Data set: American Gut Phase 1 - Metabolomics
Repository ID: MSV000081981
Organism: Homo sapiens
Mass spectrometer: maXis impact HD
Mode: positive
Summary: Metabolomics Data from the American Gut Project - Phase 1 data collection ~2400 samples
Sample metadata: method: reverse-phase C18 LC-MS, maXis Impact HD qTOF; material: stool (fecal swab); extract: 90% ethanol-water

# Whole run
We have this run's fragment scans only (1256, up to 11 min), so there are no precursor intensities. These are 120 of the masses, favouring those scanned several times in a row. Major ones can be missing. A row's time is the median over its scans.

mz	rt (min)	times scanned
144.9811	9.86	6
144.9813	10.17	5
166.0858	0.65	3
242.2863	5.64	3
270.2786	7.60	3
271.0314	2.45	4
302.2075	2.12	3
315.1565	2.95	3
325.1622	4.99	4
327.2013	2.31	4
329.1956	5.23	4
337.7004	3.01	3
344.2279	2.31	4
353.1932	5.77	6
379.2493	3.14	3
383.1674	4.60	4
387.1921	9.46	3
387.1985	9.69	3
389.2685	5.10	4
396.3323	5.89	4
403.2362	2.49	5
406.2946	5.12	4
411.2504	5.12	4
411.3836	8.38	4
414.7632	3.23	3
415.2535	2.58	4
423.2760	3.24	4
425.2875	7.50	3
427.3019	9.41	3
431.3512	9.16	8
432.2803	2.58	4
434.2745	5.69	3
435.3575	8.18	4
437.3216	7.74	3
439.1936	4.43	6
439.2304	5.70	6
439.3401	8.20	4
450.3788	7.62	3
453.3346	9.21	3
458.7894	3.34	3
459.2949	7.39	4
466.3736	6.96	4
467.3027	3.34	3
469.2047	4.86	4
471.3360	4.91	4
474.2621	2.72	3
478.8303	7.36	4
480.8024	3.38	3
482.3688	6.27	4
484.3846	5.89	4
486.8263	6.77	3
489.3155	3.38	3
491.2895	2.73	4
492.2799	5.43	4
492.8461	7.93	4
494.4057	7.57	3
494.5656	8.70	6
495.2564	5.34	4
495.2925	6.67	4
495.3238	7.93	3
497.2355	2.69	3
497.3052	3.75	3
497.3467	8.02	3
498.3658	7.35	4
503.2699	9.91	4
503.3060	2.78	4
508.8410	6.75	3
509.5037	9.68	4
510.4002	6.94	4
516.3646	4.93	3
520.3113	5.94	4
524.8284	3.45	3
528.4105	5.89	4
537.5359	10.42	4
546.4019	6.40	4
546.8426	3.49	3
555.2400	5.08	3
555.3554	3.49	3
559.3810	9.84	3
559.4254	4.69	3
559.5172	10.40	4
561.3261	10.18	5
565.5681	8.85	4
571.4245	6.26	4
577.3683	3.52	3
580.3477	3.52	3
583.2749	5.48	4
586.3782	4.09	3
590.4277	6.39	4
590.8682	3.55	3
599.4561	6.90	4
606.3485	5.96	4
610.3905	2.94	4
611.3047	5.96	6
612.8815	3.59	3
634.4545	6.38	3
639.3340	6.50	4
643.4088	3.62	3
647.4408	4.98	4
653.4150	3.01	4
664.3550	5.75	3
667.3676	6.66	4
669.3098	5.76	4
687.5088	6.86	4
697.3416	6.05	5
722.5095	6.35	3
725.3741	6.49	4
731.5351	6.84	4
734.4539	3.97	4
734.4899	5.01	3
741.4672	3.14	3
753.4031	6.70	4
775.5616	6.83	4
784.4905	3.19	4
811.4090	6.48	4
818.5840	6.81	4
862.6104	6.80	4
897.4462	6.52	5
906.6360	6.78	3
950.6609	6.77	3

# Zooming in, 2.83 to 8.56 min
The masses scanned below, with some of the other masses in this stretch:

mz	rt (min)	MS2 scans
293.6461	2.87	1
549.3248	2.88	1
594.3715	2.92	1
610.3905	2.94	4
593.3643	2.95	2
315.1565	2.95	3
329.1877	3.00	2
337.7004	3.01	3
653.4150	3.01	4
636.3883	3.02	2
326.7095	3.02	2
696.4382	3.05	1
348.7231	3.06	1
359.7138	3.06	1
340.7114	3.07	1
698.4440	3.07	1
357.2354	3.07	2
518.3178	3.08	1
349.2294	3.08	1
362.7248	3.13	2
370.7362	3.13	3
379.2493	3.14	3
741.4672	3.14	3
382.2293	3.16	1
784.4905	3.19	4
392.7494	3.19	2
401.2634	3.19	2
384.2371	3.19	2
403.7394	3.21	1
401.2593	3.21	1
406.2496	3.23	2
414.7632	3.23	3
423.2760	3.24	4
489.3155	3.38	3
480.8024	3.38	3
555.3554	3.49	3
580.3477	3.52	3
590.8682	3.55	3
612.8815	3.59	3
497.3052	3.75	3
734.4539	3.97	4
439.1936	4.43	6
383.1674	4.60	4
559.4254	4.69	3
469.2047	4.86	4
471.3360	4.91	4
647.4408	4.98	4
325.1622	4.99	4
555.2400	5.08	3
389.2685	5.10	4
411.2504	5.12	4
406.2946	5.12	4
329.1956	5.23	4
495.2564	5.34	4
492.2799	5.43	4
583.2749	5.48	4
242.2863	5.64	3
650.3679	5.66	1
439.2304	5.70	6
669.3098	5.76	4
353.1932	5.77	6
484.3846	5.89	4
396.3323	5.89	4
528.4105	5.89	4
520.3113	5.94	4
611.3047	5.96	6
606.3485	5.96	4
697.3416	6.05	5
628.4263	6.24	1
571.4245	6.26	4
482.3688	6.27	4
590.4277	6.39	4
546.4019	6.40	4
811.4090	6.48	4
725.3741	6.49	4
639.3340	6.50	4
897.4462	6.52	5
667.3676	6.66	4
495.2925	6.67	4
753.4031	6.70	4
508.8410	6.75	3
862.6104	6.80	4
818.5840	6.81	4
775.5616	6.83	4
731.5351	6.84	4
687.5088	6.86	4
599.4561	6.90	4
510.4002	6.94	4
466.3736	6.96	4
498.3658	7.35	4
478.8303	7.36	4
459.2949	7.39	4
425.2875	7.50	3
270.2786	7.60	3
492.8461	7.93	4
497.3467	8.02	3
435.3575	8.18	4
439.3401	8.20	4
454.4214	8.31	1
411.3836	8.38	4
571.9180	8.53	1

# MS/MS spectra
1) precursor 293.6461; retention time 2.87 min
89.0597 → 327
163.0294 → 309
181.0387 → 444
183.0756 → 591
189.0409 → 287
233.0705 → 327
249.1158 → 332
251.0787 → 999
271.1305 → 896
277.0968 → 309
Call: Small ions: 89.0597 C4H9O2+.

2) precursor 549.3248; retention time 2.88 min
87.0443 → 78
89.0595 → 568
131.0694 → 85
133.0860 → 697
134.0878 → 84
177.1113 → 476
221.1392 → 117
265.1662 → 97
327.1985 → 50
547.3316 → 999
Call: Small ions: 89.0595 C4H9O2+, 87.0443 C4H7O2+.

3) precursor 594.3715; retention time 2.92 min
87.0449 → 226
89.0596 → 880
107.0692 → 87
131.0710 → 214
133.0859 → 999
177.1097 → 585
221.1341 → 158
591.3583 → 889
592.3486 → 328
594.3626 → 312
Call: Assigned product ions: 131.0710 C6H11O3+, 107.0692 C4H11O3+, 89.0596 C4H9O2+. Ion C25H56NO14+, likely [M+NH4]+ of C25H52O14; structure open.

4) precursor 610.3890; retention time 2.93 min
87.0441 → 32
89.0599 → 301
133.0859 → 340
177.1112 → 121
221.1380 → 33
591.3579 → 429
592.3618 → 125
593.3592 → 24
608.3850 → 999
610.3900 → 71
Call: Small ions: 89.0599 C4H9O2+.

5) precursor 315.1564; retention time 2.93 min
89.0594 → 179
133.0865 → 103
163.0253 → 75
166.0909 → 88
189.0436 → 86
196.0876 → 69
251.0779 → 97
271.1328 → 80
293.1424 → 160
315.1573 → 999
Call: Small ions: 89.0594 C4H9O2+.

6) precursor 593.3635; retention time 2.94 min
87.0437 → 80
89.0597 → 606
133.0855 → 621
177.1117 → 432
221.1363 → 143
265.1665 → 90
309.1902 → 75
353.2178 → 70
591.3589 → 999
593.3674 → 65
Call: Small ions: 89.0597 C4H9O2+, 87.0437 C4H7O2+.

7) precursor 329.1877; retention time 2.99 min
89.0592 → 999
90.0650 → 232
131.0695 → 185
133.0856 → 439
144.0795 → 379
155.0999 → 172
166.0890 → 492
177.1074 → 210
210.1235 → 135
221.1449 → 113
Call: Small ions: 89.0592 C4H9O2+.

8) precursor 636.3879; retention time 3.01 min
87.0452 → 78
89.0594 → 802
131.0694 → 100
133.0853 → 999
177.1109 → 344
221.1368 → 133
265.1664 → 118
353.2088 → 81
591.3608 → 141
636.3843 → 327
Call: Small ions: 89.0594 C4H9O2+.

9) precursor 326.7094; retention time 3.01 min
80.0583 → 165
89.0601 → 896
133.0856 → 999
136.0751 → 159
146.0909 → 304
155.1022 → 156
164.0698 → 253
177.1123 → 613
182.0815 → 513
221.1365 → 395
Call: Small ions: 89.0601 C4H9O2+.

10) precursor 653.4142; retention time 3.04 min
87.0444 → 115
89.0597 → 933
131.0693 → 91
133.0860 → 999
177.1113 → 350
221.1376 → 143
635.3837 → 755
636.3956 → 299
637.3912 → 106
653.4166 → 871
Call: Small ions: 89.0597 C4H9O2+, 87.0444 C4H7O2+.

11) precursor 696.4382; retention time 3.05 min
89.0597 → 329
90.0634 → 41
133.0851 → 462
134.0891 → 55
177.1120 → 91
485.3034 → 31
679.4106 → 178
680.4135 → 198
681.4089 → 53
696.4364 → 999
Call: Neutral losses: NH3 to 679.4106. Fragment formulas: 679.4106 C30H63O16+, 177.1120 C8H17O4+, 89.0597 C4H9O2+. Likely HO-PEG15-OH, OCCOCCOCCOCCOCCOCCOCCOCCOCCOCCOCCOCCOCCOCCOCCO (C30H62O16, [M+NH4]+).
Structure candidates for C30H62O16 [M+NH4]+, most likely first: HO-PEG15-OH, OCCOCCOCCOCCOCCOCCOCCOCCOCCOCCOCCOCCOCCOCCOCCO (73%); not listed (27%)

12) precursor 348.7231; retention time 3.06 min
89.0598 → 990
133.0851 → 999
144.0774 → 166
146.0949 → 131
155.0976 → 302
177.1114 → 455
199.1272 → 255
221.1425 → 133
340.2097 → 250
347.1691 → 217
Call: Small ions: 89.0598 C4H9O2+.

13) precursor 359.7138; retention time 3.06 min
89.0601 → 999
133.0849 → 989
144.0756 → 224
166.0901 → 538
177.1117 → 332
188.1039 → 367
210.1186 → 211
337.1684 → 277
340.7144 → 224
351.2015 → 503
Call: Small ions: 144.0756 C5H10N3O2+, 89.0601 C4H9O2+.

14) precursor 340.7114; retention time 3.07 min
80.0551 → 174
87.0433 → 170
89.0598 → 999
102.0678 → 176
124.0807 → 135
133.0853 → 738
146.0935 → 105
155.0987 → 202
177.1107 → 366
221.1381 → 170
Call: Small ions: 89.0598 C4H9O2+, 87.0433 C4H7O2+.

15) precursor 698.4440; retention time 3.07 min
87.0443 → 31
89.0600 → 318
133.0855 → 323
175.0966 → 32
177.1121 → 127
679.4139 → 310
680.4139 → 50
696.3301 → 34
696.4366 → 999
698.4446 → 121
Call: [M+NH4]+ of C30H62O16; best candidate, uncertain: HO-PEG15-OH, OCCOCCOCCOCCOCCOCCOCCOCCOCCOCCOCCOCCOCCOCCOCCO. The selected precursor is its M+2 isotope peak.

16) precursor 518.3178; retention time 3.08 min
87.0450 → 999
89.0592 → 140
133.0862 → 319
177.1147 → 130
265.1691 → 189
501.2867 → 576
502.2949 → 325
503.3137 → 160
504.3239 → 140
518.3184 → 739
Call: Best ion formula, uncertain: C22H48NO12+. This scan alone may not settle the call.

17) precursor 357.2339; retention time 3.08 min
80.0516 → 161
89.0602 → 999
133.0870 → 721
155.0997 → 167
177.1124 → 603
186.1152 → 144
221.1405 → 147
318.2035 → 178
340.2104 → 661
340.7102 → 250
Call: Small ions: 89.0602 C4H9O2+.

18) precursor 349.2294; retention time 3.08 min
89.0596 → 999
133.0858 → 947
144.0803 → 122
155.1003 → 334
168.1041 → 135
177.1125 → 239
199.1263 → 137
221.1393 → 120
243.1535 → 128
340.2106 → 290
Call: Small ions: 144.0803 C10H10N+, 89.0596 C4H9O2+.

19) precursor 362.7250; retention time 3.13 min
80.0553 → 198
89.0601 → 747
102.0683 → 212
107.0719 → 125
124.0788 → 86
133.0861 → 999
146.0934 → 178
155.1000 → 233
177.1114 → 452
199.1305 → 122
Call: Small ions: 89.0601 C4H9O2+.

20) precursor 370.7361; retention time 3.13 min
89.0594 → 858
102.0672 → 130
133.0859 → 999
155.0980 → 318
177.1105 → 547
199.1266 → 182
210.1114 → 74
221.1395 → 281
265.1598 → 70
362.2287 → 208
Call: Small ions: 89.0594 C4H9O2+.

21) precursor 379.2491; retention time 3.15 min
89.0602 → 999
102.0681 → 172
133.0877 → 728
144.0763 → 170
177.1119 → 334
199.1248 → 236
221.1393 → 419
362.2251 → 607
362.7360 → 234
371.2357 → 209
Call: Best ion formula, uncertain: C22H35O5+. This scan alone may not settle the call.

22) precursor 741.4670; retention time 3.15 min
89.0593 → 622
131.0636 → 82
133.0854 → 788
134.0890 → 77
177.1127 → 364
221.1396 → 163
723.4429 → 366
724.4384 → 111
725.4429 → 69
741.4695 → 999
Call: Neutral losses: NH3 to 724.4384. Small ions: 89.0593 C4H9O2+.

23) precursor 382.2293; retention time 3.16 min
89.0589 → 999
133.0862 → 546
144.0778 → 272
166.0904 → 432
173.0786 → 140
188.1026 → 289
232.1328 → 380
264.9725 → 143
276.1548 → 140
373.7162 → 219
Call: Small ions: 89.0589 C4H9O2+.

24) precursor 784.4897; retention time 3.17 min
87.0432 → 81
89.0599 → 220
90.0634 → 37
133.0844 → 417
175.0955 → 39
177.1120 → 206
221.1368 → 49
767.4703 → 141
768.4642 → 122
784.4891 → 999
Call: Best ion formula, uncertain: C34H74NO18+. This scan alone may not settle the call.

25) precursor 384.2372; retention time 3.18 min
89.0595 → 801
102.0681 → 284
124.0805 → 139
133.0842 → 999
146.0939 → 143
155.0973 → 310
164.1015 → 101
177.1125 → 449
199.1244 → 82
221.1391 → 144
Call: Best ion formula, uncertain: C20H34NO6+. This scan alone may not settle the call.

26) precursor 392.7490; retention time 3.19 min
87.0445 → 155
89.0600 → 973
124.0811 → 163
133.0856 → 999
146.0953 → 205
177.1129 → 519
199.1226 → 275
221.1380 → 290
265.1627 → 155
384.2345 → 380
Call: Small ions: 146.0953 C10H12N+, 89.0600 C4H9O2+, 87.0445 C4H7O2+.

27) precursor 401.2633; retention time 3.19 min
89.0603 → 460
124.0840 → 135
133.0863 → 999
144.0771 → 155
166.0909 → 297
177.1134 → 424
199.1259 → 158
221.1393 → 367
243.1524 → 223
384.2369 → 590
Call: Neutral losses: NH3 to 384.2369. Best ion formula, uncertain: C20H37N2O6+. This scan alone may not settle the call.

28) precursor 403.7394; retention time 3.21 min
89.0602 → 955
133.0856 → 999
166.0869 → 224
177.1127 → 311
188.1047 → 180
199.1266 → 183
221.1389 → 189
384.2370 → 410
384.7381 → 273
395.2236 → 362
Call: Small ions: 166.0869 C9H12NO2+, 89.0602 C4H9O2+.

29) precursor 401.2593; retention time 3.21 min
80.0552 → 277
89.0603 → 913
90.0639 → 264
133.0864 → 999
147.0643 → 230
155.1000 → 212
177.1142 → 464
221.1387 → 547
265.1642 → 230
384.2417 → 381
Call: Small ions: 89.0603 C4H9O2+.

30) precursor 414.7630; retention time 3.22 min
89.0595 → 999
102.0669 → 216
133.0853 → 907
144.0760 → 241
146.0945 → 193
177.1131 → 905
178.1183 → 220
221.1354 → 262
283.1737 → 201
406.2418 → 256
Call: Small ions: 144.0760 C5H10N3O2+, 89.0595 C4H9O2+.

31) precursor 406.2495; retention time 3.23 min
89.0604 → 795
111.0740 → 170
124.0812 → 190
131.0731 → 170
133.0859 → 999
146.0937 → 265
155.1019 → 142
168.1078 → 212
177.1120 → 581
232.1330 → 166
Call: Small ions: 89.0604 C4H9O2+.

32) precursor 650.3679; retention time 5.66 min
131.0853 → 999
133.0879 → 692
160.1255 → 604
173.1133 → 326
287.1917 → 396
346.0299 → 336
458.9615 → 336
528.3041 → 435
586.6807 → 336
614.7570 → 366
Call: Small ions: 131.0853 C10H11+.

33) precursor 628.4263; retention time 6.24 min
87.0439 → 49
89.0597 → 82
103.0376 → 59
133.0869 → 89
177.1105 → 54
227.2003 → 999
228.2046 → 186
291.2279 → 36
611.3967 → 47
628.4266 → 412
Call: Best ion formula, uncertain: C30H62NO12+. Another ion of the same compound would help confirm this.

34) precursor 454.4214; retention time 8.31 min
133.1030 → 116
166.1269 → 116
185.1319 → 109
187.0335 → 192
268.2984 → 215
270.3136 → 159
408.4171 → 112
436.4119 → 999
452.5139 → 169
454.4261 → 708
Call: Neutral losses: H2O to 436.4119, CH2O2 to 408.4171.

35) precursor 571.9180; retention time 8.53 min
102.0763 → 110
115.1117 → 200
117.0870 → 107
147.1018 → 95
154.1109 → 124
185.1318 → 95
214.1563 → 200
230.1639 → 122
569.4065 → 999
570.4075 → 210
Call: Small ions: 147.1018 C7H15O3+.

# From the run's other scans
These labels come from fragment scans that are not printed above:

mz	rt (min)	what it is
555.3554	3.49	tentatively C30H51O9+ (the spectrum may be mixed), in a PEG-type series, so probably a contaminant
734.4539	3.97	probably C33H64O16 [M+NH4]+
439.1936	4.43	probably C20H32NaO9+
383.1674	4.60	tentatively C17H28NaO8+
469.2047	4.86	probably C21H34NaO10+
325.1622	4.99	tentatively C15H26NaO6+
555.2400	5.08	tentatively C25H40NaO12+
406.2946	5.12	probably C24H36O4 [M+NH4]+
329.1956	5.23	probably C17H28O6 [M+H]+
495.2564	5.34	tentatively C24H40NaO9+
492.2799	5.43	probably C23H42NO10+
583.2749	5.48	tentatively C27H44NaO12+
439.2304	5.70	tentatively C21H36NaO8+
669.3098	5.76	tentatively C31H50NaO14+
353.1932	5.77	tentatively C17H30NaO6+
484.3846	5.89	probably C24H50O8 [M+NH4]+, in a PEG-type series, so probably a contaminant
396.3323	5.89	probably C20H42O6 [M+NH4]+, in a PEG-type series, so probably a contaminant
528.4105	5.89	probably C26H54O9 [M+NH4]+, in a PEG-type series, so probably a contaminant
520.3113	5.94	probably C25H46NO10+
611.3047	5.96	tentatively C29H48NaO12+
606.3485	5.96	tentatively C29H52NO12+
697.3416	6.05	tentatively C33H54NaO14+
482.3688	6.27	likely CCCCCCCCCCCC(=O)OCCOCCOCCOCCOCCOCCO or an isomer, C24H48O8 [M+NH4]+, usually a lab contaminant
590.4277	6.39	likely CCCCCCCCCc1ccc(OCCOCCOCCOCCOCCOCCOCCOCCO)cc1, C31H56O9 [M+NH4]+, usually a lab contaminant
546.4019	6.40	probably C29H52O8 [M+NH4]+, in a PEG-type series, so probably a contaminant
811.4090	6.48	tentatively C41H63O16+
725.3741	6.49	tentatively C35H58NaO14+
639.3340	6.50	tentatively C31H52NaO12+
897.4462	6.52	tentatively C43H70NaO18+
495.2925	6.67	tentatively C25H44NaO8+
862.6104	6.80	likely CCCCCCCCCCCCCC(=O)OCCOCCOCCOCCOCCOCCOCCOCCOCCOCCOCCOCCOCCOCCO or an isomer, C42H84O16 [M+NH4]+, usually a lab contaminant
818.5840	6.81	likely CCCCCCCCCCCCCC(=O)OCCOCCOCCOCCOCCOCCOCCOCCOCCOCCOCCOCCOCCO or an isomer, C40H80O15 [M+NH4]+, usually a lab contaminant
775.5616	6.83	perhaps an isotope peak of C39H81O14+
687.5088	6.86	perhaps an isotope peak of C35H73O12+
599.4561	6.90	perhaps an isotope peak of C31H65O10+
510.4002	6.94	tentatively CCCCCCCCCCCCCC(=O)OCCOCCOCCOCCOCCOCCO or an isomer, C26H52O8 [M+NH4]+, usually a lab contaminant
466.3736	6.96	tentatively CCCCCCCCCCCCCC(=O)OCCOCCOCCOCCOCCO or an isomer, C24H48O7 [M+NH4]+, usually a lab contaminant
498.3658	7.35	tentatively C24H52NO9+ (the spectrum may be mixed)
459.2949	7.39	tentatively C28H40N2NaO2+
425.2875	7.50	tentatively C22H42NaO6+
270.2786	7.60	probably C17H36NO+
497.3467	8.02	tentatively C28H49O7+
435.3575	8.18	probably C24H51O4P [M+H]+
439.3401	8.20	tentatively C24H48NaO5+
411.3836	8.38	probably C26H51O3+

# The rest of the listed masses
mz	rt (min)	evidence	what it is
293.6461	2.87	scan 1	not assigned
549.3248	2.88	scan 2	not assigned
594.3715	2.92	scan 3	probably C25H52O14 [M+NH4]+
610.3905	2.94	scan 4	not assigned
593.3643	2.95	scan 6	not assigned
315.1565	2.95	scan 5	not assigned
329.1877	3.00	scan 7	not assigned
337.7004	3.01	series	likely a PEG-type polymer or detergent, in a series 44.026 Da apart in neutral mass
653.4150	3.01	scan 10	not assigned
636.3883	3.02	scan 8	not assigned
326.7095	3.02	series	likely a PEG-type polymer or detergent, in a series 44.026 Da apart in neutral mass
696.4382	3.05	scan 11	likely HO-PEG15-OH, C30H62O16 [M+NH4]+, usually a lab contaminant
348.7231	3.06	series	likely a PEG-type polymer or detergent, in a series 44.026 Da apart in neutral mass
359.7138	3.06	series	likely a PEG-type polymer or detergent, in a series 44.026 Da apart in neutral mass
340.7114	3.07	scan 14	not assigned
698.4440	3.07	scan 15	perhaps an isotope peak of C30H66NO16+
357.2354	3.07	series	likely a PEG-type polymer or detergent, in a series 44.026 Da apart in neutral mass
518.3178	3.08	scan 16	tentatively C22H48NO12+
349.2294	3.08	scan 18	not assigned
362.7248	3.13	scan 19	not assigned
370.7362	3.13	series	likely a PEG-type polymer or detergent, in a series 44.026 Da apart in neutral mass
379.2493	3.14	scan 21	tentatively C22H35O5+, in a PEG-type series, so probably a contaminant
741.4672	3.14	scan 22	not assigned
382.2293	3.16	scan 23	not assigned
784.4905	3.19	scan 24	tentatively C34H74NO18+
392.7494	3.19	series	likely a PEG-type polymer or detergent, in a series 44.026 Da apart in neutral mass
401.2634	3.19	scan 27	tentatively C20H37N2O6+
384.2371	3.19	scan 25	tentatively C20H34NO6+
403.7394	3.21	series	likely a PEG-type polymer or detergent, in a series 44.026 Da apart in neutral mass
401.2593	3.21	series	likely a PEG-type polymer or detergent, in a series 44.026 Da apart in neutral mass
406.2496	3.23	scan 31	not assigned
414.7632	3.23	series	likely a PEG-type polymer or detergent, in a series 44.026 Da apart in neutral mass
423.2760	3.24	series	likely a PEG-type polymer or detergent, in a series 44.026 Da apart in neutral mass
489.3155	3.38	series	likely a PEG-type polymer or detergent, in a series 44.026 Da apart in neutral mass
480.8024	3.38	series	likely a PEG-type polymer or detergent, in a series 44.026 Da apart in neutral mass
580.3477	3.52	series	likely a PEG-type polymer or detergent, in a series 44.026 Da apart in neutral mass
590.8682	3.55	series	likely a PEG-type polymer or detergent, in a series 44.026 Da apart in neutral mass
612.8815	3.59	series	likely a PEG-type polymer or detergent, in a series 44.026 Da apart in neutral mass
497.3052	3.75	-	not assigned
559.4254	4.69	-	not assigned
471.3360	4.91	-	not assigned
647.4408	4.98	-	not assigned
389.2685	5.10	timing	probably [M+H]+ of the molecule that gives 406.2946 (C24H36O4)
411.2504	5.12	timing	probably [M+Na]+ of the molecule that gives 406.2946 (C24H36O4)
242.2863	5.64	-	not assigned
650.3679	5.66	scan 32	not assigned
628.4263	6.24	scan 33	tentatively C30H62NO12+
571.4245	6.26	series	likely a PEG-type polymer or detergent, in a series 44.026 Da apart in neutral mass
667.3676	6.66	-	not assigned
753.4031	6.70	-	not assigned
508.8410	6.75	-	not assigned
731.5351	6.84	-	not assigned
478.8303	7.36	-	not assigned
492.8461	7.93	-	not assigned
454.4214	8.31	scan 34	not assigned
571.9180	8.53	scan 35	not assigned

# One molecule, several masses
- At 5.12 min, 3 masses probably come from one molecule, C24H36O4: 406.2946 [M+NH4]+, 389.2685 [M+H]+ and 411.2504 [M+Na]+.